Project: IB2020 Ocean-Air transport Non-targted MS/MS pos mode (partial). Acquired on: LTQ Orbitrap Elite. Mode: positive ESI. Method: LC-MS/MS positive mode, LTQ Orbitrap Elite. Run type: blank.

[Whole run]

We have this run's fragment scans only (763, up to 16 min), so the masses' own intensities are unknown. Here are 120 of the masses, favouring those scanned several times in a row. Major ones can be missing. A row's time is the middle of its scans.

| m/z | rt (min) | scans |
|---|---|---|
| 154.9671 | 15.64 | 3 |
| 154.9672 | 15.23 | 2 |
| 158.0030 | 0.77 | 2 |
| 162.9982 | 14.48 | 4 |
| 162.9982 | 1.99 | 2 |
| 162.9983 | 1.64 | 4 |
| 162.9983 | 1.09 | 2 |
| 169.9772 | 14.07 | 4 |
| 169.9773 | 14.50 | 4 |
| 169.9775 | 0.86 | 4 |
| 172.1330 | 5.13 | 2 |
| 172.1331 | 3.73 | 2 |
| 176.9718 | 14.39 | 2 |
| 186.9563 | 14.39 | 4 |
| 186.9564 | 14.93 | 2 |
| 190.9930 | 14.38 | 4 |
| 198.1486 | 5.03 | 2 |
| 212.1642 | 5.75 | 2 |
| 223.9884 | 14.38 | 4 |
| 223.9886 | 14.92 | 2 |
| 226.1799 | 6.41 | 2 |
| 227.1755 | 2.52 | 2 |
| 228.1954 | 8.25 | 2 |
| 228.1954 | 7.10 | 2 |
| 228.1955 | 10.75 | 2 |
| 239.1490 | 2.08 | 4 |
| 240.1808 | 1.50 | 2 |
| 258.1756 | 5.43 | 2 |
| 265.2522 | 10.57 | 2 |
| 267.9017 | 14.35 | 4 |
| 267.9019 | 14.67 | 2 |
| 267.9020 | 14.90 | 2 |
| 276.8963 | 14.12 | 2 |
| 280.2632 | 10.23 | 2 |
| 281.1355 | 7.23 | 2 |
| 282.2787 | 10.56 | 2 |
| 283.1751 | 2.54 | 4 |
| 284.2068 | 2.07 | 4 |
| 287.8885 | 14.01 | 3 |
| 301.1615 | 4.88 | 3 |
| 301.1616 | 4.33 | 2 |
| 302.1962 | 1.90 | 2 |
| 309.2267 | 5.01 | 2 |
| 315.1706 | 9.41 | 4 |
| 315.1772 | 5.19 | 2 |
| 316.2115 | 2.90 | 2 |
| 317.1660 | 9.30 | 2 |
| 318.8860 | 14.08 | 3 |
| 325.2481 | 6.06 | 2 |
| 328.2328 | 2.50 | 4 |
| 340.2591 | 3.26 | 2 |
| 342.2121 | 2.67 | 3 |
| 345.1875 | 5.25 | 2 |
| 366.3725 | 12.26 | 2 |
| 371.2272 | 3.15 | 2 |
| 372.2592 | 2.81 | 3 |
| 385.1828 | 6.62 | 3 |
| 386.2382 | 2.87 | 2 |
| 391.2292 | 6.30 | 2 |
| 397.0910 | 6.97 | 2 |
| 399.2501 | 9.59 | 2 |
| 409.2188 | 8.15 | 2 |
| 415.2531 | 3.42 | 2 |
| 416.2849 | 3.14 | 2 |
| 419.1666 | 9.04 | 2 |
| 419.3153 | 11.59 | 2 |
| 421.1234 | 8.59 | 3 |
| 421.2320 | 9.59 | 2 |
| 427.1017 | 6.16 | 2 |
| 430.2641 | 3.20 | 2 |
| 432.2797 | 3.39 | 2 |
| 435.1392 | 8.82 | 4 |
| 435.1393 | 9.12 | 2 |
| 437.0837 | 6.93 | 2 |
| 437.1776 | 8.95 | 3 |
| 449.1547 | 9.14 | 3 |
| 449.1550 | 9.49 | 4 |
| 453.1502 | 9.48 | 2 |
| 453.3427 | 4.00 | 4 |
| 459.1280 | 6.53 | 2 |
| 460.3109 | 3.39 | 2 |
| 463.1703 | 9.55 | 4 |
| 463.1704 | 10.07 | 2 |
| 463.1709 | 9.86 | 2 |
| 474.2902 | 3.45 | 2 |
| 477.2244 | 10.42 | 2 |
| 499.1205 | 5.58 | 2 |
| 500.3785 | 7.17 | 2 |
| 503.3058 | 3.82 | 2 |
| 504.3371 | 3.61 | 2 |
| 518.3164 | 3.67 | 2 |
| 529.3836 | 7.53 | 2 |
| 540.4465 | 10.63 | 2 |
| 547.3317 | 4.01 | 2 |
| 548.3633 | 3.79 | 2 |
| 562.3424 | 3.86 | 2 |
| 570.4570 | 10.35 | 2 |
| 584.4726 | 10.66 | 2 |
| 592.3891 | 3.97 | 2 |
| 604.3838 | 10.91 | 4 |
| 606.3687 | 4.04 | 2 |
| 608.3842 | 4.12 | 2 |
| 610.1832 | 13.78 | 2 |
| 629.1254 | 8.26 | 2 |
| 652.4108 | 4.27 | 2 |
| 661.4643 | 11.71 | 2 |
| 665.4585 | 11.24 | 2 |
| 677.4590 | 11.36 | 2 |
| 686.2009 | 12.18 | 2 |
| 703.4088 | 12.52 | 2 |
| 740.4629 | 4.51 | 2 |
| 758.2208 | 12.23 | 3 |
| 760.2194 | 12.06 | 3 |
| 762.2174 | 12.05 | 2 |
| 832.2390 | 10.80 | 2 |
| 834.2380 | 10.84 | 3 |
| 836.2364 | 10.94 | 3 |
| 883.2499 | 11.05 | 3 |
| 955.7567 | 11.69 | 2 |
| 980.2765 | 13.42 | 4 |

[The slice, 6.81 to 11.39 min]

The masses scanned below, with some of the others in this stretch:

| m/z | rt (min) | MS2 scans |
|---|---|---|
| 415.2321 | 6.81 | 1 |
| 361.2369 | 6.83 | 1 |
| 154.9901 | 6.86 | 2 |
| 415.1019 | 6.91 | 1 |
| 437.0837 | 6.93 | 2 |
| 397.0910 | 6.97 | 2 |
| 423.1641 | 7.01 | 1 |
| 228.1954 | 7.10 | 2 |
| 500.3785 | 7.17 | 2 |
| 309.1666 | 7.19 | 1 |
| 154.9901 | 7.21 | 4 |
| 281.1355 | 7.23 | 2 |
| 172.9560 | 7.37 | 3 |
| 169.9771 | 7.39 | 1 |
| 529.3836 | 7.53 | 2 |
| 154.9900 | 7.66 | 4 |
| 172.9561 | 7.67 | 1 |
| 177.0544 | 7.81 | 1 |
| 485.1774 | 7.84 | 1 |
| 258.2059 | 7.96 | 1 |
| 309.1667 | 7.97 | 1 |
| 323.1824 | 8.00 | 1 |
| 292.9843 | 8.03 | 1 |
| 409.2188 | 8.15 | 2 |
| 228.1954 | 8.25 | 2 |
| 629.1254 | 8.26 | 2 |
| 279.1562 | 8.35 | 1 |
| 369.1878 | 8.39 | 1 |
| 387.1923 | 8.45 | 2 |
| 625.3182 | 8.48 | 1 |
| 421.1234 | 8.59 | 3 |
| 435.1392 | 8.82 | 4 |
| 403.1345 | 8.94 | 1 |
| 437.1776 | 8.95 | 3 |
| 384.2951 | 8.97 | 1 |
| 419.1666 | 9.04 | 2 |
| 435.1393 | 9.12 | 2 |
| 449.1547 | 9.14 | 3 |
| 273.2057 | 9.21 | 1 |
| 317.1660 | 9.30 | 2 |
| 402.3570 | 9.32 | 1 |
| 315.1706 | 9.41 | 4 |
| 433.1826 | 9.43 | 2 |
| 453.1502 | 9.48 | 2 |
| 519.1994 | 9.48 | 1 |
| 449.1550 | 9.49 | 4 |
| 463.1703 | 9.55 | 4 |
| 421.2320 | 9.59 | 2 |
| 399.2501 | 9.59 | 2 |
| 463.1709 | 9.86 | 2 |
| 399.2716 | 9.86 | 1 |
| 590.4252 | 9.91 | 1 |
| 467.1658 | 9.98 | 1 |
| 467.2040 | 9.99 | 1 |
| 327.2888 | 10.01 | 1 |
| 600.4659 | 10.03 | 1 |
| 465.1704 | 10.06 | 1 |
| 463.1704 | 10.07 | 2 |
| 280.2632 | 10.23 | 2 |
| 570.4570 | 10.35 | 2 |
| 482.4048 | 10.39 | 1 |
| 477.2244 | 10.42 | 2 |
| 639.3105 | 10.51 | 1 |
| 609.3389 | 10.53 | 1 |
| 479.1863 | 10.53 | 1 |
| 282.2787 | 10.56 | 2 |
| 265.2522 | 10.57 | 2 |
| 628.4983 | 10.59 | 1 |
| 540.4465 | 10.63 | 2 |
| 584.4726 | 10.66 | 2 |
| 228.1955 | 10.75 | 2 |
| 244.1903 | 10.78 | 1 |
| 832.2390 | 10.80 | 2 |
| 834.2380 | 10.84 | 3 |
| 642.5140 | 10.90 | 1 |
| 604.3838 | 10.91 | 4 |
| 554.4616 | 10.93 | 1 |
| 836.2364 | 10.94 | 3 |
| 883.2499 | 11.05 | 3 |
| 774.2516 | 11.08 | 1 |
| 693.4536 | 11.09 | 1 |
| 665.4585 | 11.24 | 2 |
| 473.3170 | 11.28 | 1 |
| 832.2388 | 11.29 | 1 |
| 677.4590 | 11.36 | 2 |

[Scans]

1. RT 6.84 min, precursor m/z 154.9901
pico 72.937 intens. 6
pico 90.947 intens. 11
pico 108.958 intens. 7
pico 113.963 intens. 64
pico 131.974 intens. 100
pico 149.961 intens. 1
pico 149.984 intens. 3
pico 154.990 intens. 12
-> Reads as inorganic or metal-containing ion. Confidence 0.80.

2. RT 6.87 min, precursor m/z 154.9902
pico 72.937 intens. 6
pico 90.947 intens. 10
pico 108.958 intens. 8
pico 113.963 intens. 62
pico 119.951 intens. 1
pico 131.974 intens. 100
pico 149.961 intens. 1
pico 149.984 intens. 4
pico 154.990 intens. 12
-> Reads as inorganic or metal-containing ion. Confidence 0.80.

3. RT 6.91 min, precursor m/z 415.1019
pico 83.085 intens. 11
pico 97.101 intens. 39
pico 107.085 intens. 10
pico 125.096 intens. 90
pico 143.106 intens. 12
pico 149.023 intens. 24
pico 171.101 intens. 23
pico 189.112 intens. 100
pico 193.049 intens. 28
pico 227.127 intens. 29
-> Best ion formula, uncertain: C21H19O9+.

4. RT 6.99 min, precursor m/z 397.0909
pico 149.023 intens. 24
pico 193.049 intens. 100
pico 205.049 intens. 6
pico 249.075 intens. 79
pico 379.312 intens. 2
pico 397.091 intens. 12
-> Best ion formula, uncertain: C21H17O8+. This ion alone may not settle the call. Confidence 0.66.
Fragment ions:
- 149.023 C8H5O3+
- 193.049 C10H9O4+
- 205.049 C11H9O4+
- 249.075 C13H13O5+
- 397.091 C21H17O8+ (precursor)

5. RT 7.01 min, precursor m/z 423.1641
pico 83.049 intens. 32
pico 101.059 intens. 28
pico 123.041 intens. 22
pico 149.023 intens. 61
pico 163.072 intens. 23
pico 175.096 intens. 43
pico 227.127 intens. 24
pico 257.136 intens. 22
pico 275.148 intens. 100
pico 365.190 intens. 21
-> Best ion formula, uncertain: C21H27O9+. Confidence 0.57.
Fragment ions:
- 83.049 C5H7O+
- 101.059 C5H9O2+
- 149.023 C8H5O3+
- 175.096 C8H15O4+
- 227.127 C12H19O4+
- 275.148 C13H23O6+

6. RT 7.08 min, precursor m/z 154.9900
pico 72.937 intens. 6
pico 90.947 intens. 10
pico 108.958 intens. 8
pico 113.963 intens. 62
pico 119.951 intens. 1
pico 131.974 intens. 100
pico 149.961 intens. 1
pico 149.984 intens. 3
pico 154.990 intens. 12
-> Reads as inorganic or metal-containing ion. Confidence 0.80.

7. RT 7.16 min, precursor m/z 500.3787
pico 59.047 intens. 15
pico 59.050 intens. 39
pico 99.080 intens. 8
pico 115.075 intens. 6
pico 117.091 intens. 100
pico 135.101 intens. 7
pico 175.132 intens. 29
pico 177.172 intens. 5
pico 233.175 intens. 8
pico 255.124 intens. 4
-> Likely PPG (8), CC(O)COC(C)COC(C)COC(C)COC(C)COC(C)COC(C)COC(C)CO (C24H50O9, [M+NH4]+). Confidence 0.85. Class: Organooxygen compounds.
Chance of each structure for C24H50O9 [M+NH4]+:
- PPG (8), CC(O)COC(C)COC(C)COC(C)COC(C)COC(C)COC(C)COC(C)CO: 0.85
- not listed: 0.15
Fragment ions:
- 59.050 C3H7O+
- 99.080 C6H11O+
- 115.075 C6H11O2+
- 117.091 C6H13O2+
- 135.101 C6H15O3+
- 175.132 C9H19O3+

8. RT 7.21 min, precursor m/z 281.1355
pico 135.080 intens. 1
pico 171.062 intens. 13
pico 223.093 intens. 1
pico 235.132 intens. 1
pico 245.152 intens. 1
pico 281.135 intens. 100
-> Best ion formula, uncertain: C13H22NaO5+. Confidence 0.81.
Fragment ions:
- 135.080 C9H11O+
- 171.062 C6H12NaO4+
- 223.093 C10H16NaO4+ loss of C3H6O
- 281.135 C13H22NaO5+ (precursor)

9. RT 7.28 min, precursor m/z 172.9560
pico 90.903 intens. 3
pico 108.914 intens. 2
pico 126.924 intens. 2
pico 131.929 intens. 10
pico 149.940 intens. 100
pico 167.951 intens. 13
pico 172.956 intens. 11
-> Reads as inorganic or metal-containing ion. Confidence 0.80.

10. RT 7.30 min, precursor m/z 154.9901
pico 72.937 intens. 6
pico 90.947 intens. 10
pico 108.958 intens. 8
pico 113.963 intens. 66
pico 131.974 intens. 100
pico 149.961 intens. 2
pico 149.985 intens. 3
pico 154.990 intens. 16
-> Reads as inorganic or metal-containing ion. Confidence 0.80.

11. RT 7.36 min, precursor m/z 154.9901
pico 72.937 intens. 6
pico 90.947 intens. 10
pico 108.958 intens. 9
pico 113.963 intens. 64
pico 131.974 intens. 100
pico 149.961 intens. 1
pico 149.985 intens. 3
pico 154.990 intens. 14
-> Reads as inorganic or metal-containing ion. Confidence 0.80.

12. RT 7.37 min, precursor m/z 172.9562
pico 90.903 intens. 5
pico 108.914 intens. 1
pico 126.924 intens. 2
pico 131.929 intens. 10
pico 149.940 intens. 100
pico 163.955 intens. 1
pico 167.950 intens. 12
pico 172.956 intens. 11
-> Reads as inorganic or metal-containing ion. Confidence 0.80.

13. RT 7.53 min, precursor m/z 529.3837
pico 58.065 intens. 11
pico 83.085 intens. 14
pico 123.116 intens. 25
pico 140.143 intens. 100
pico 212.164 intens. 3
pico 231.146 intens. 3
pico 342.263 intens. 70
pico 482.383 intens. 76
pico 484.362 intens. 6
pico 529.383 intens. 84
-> Best ion formula, uncertain: C28H53N2O7+. Confidence 0.58.
Fragment ions:
- 58.065 C3H8N+
- 83.085 C6H11+
- 123.116 C9H15+
- 140.143 C9H18N+
- 342.263 C19H36NO4+
- 484.362 C27H50NO6+ loss of CH3NO
- 529.383 C28H53N2O7+ (precursor)

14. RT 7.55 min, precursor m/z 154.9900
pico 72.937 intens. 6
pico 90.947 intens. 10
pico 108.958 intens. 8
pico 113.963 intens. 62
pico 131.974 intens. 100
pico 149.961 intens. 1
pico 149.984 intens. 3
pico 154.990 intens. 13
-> Reads as inorganic or metal-containing ion. Confidence 0.80.

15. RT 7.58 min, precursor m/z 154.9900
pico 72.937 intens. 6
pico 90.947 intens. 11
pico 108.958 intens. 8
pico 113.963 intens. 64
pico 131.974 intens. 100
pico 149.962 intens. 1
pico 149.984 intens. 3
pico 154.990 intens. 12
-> Reads as inorganic or metal-containing ion. Confidence 0.80.

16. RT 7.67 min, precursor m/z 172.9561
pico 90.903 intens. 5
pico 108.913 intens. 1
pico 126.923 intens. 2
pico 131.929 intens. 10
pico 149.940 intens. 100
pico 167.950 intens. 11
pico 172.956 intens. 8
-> Reads as inorganic or metal-containing ion. Confidence 0.80.

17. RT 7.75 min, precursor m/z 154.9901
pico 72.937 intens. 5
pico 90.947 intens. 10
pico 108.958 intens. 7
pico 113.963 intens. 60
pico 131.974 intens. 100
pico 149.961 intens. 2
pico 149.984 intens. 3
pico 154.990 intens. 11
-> Reads as inorganic or metal-containing ion. Confidence 0.80.

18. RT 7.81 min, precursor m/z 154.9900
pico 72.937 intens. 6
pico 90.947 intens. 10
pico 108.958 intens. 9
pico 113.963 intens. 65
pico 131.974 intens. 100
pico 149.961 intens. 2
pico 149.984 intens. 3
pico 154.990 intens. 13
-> Reads as inorganic or metal-containing ion. Confidence 0.80.

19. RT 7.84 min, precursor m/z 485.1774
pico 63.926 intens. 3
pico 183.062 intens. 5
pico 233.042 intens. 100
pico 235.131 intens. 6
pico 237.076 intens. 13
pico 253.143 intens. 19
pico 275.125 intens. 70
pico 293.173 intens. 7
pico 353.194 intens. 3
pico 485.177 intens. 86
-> Best ion formula, uncertain: C24H30NaO9+. Confidence 0.83.
Fragment ions:
- 183.062 C7H12NaO4+
- 233.042 C10H10NaO5+
- 235.131 C14H19O3+
- 237.076 C12H13O5+
- 253.143 C14H21O4+
- 275.125 C14H20NaO4+
- 485.177 C24H30NaO9+ (precursor)

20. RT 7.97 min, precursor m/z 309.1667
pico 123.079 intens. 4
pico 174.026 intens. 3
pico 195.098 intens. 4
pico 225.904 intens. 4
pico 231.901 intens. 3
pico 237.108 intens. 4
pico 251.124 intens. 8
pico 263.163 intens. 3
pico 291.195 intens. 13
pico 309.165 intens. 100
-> The ion is C15H26NaO5+. This ion alone may not settle the call.

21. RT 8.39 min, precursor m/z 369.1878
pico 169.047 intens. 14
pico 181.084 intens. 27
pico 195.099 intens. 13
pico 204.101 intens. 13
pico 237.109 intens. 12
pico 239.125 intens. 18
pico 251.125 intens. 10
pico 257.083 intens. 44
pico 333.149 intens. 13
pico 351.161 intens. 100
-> Best ion formula, uncertain: C17H30NaO7+. This ion alone may not settle the call.

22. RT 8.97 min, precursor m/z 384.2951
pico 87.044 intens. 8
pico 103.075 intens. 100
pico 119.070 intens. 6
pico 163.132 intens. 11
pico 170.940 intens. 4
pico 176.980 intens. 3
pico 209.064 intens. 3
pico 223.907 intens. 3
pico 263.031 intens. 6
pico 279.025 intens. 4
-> Low-mass fragments fit 163.132 C8H19O3+, 119.070 C5H11O3+, 103.075 C5H11O2+, 87.044 C4H7O2+.

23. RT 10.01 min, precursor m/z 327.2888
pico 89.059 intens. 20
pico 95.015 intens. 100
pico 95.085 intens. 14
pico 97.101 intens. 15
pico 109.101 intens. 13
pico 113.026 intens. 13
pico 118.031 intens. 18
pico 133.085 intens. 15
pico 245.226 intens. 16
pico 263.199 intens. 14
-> Best ion formula, uncertain: C20H39O3+.

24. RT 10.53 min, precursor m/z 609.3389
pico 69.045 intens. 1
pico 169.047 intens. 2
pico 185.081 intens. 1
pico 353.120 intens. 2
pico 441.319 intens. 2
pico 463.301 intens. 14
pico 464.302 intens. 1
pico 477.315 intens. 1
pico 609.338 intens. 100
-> Best ion formula, uncertain: C34H50NaO8+. Confidence 0.85.
Fragment ions:
- 169.047 C6H10NaO4+
- 353.120 C15H22NaO8+
- 463.301 C25H44NaO6+
- 609.338 C34H50NaO8+ (precursor)

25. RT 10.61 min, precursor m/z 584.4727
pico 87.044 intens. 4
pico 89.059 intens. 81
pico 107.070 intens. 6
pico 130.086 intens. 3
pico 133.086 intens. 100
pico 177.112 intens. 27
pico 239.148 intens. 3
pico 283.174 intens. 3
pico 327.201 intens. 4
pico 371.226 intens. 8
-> [M+NH4]+ of C30H62O9; a weak lead is CCCCCCCCCCCCCCOCCOCCOCCOCCOCCOCCOCCOCCO or something close to it. Confidence 0.60. Class: Organooxygen compounds.
Fragment ions:
- 89.059 C4H9O2+
- 107.070 C4H11O3+
- 133.086 C6H13O3+
- 177.112 C8H17O4+
- 371.226 C16H35O9+

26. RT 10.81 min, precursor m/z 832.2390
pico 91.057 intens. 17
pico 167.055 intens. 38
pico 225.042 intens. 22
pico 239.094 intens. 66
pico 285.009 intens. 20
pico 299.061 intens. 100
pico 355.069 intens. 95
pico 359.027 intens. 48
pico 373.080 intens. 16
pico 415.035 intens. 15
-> Reads as siloxane background ion. Confidence 0.95.

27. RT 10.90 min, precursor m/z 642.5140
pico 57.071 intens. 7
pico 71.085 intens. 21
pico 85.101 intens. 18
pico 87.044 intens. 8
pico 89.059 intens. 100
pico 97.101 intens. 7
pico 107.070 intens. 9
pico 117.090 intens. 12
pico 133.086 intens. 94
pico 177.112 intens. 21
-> [M+NH4]+ of C33H68O10; a weak lead is CCCCCCCCCCCCCCCOCCOCCOCCOCCOCCOCCOCCOCCOCCO or something close to it. Confidence 0.56. Class: Organooxygen compounds.
Fragment ions:
- 57.071 C4H9+
- 71.085 C5H11+
- 85.101 C6H13+
- 87.044 C4H7O2+
- 89.059 C4H9O2+
- 97.101 C7H13+
- 107.070 C4H11O3+
- 117.090 C6H13O2+
- 133.086 C6H13O3+
- 177.112 C8H17O4+

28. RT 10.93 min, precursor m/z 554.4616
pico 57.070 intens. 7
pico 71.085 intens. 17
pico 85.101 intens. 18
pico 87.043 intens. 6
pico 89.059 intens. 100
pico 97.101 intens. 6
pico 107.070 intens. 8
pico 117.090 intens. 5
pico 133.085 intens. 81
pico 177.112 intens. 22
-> [M+NH4]+ of C29H60O8; a weak lead is CCCCCCCCCCCCCCCOCCOCCOCCOCCOCCOCCOCCO or something close to it. Confidence 0.64. Class: Organooxygen compounds.
Fragment ions:
- 57.070 C4H9+
- 71.085 C5H11+
- 85.101 C6H13+
- 87.043 C4H7O2+
- 97.101 C7H13+
- 107.070 C4H11O3+
- 117.090 C6H13O2+

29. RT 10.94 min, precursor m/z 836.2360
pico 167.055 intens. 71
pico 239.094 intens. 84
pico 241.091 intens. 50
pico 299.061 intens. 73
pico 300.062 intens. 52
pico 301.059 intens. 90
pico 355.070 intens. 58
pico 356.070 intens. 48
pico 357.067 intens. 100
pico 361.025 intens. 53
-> No confident match or formula.

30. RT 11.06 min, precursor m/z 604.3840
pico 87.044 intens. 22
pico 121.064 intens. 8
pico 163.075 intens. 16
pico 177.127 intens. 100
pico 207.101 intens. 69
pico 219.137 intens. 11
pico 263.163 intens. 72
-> Likely Cc1cc(CCC(=O)OCCOCCOCCOC(=O)CCc2cc(C)c(O)c(C(C)(C)C)c2)cc(C(C)(C)C)c1O (C34H50O8, [M+NH4]+). Confidence 0.85. Class: Benzene and substituted derivatives.
Chance of each structure for C34H50O8 [M+NH4]+:
- Cc1cc(CCC(=O)OCCOCCOCCOC(=O)CCc2cc(C)c(O)c(C(C)(C)C)c2)cc(C(C)(C)C)c1O: 0.85
- not listed: 0.15
Fragment ions:
- 87.044 C4H7O2+
- 121.064 C8H9O+
- 163.075 C10H11O2+
- 177.127 C12H17O+ (*Cc1cc(C)c(O)c(C(C)(C)C)c1)
- 207.101 C12H15O3+
- 219.137 C14H19O2+ (*C(=O)CCc1cc(C)c(O)c(C(C)(C)C)c1)
- 263.163 C16H23O3+ (*CCOC(=O)CCc1cc(C)c(O)c(C(C)(C)C)c1)

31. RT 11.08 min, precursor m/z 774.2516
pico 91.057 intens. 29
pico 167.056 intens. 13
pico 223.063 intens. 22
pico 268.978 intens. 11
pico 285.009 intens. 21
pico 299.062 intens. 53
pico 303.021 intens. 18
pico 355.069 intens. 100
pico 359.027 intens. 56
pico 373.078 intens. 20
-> Reads as siloxane background ion. Confidence 0.95.

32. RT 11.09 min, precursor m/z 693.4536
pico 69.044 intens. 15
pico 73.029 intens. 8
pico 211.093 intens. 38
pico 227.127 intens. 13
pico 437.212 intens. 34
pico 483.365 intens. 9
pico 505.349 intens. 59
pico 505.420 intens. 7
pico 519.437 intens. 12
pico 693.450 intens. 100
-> Best ion formula, uncertain: C37H66NaO10+.
Fragment ions:
- 73.029 C3H5O2+
- 211.093 C9H16NaO4+
- 227.127 C12H19O4+
- 437.212 C21H34NaO8+
- 519.437 C31H60NaO4+
- 693.450 C37H66NaO10+ (precursor)

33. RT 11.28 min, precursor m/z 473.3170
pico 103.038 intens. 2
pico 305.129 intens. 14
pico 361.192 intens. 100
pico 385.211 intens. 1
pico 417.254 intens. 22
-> Best ion formula, uncertain: C29H46O3P+. Confidence 0.72. Class: Benzene and substituted derivatives.
Fragment ions:
- 305.129 C17H22O3P+
- 361.192 C21H30O3P+
- 417.254 C25H38O3P+ loss of C4H8

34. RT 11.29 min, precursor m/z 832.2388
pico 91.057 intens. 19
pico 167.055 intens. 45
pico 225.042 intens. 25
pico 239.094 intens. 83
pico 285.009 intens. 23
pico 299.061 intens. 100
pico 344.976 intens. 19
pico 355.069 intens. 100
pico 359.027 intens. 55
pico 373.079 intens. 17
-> Reads as siloxane background ion. Confidence 0.95.

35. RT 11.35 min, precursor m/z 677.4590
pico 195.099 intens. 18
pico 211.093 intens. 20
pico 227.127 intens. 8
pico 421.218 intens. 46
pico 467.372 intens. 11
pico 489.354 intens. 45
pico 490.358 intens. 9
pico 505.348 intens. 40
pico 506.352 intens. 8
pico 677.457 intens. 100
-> Best ion formula, uncertain: C37H66NaO9+.
Fragment ions:
- 195.099 C9H16NaO3+
- 211.093 C9H16NaO4+
- 227.127 C12H19O4+
- 421.218 C21H34NaO7+
- 467.372 C28H51O5+
- 489.354 C28H50NaO5+
- 505.348 C28H50NaO6+
- 677.457 C37H66NaO9+ (precursor)

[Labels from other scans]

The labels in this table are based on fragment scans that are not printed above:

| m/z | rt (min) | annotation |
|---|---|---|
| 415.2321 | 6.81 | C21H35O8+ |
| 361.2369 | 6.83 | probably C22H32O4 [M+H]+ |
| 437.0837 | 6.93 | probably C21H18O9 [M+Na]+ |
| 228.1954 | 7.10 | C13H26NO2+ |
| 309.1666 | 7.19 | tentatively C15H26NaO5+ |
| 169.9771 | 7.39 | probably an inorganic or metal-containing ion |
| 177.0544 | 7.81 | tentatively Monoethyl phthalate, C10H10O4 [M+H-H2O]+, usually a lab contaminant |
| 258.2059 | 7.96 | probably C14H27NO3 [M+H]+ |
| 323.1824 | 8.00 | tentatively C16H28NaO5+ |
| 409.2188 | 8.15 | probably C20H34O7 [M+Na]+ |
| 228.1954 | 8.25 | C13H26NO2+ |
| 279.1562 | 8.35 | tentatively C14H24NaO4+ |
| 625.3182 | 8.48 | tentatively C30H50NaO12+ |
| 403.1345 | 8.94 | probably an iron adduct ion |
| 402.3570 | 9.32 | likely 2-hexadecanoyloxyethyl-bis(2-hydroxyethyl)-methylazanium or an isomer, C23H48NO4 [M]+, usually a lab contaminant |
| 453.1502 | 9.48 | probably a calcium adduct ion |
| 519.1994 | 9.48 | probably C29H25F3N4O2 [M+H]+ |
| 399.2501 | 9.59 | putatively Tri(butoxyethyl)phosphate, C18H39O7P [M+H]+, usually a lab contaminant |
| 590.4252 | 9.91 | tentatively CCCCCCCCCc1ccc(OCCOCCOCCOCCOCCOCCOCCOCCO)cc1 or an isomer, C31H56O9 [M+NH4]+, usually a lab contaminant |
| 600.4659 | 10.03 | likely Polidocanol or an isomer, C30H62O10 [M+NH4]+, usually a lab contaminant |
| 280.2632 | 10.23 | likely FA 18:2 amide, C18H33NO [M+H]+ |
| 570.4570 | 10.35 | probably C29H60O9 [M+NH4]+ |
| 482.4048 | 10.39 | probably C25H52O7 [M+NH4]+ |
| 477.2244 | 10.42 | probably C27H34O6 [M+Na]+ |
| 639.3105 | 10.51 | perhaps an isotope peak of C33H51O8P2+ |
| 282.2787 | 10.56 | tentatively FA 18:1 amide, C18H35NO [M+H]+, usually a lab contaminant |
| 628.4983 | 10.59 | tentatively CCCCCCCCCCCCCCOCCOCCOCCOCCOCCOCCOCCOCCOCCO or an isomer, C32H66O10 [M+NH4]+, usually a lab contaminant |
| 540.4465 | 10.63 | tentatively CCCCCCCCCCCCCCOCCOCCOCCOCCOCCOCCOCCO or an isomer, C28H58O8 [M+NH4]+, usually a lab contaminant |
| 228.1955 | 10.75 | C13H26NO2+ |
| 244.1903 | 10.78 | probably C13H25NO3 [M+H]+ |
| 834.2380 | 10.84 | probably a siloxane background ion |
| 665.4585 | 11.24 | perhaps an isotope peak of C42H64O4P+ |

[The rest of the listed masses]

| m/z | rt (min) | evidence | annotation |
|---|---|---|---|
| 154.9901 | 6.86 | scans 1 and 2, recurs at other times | probably an inorganic or metal-containing ion (perhaps background, or a peak's tail) |
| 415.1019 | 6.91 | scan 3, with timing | probably [M+H]+ of the molecule that gives 437.0837 (C21H18O9) |
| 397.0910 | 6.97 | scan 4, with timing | probably [M+H-H2O]+ of the molecule that gives 437.0837 (C21H18O9) |
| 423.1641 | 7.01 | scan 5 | tentatively C21H27O9+ |
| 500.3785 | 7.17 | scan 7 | likely PPG (8), C24H50O9 [M+NH4]+, usually a lab contaminant |
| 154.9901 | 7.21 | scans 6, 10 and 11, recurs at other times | probably an inorganic or metal-containing ion (perhaps background, or a peak's tail) |
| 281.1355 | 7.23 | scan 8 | tentatively C13H22NaO5+ |
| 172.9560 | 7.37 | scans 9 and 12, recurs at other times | probably an inorganic or metal-containing ion (perhaps background, or a peak's tail) |
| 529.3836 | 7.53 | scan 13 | tentatively C28H53N2O7+ |
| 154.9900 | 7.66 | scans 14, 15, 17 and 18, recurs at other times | probably an inorganic or metal-containing ion (perhaps background, or a peak's tail) |
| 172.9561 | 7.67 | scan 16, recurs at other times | probably an inorganic or metal-containing ion (perhaps background, or a peak's tail) |
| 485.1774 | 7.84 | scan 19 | tentatively C24H30NaO9+ |
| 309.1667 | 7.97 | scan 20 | probably C15H26NaO5+ |
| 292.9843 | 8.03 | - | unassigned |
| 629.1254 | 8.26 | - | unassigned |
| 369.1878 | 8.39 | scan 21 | tentatively C17H30NaO7+ |
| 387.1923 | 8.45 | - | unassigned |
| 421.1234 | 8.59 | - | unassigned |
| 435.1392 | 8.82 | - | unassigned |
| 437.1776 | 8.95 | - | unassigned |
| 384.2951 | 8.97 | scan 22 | unassigned |
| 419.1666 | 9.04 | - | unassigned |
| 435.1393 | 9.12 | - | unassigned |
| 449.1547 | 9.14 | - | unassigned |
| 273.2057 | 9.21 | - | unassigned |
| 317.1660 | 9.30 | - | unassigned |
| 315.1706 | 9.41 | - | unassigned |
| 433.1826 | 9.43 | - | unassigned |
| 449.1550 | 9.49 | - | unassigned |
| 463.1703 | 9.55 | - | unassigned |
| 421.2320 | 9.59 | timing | probably [M+Na]+ of the molecule that gives 399.2501 (putatively Tri(butoxyethyl)phosphate), usually a lab contaminant |
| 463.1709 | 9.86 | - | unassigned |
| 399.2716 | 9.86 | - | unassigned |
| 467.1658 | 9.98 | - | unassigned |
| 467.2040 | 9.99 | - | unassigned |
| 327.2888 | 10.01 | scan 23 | tentatively C20H39O3+ |
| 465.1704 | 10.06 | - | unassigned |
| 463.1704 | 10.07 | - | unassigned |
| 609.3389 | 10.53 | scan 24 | tentatively C34H50NaO8+ |
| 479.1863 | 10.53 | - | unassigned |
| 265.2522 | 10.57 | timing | probably [M+H-NH3]+ of the molecule that gives 282.2787 (tentatively FA 18:1 amide), usually a lab contaminant |
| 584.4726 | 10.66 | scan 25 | tentatively CCCCCCCCCCCCCCOCCOCCOCCOCCOCCOCCOCCOCCO or an isomer, C30H62O9 [M+NH4]+, usually a lab contaminant |
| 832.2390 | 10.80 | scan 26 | probably a siloxane background ion |
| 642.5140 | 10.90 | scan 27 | tentatively CCCCCCCCCCCCCCCOCCOCCOCCOCCOCCOCCOCCOCCOCCO or an isomer, C33H68O10 [M+NH4]+, usually a lab contaminant |
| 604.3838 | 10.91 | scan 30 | likely Cc1cc(CCC(=O)OCCOCCOCCOC(=O)CCc2cc(C)c(O)c(C(C)(C)C)c2)cc(C(C)(C)C)c1O, C34H50O8 [M+NH4]+, usually a lab contaminant |
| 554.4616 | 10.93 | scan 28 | tentatively CCCCCCCCCCCCCCCOCCOCCOCCOCCOCCOCCOCCO or an isomer, C29H60O8 [M+NH4]+, usually a lab contaminant |
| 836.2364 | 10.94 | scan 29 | unassigned |
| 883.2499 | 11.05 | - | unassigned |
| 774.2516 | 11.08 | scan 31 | probably a siloxane background ion |
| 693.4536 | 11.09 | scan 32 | tentatively C37H66NaO10+ |
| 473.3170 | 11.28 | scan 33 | tentatively C29H46O3P+ |
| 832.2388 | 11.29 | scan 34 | probably a siloxane background ion |
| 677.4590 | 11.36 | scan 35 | tentatively C37H66NaO9+ |

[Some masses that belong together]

- At 6.93 min, 3 masses probably come from one molecule, C21H18O9: 437.0837 [M+Na]+, 415.1019 [M+H]+ and 397.0910 [M+H-H2O]+.
- At 9.59 min, 2 masses probably come from one molecule, putatively Tri(butoxyethyl)phosphate (C18H39O7P), usually a lab contaminant: 399.2501 [M+H]+ and 421.2320 [M+Na]+.
- At 10.56 min, 2 masses probably come from one molecule, tentatively FA 18:1 amide (C18H35NO), usually a lab contaminant: 282.2787 [M+H]+ and 265.2522 [M+H-NH3]+.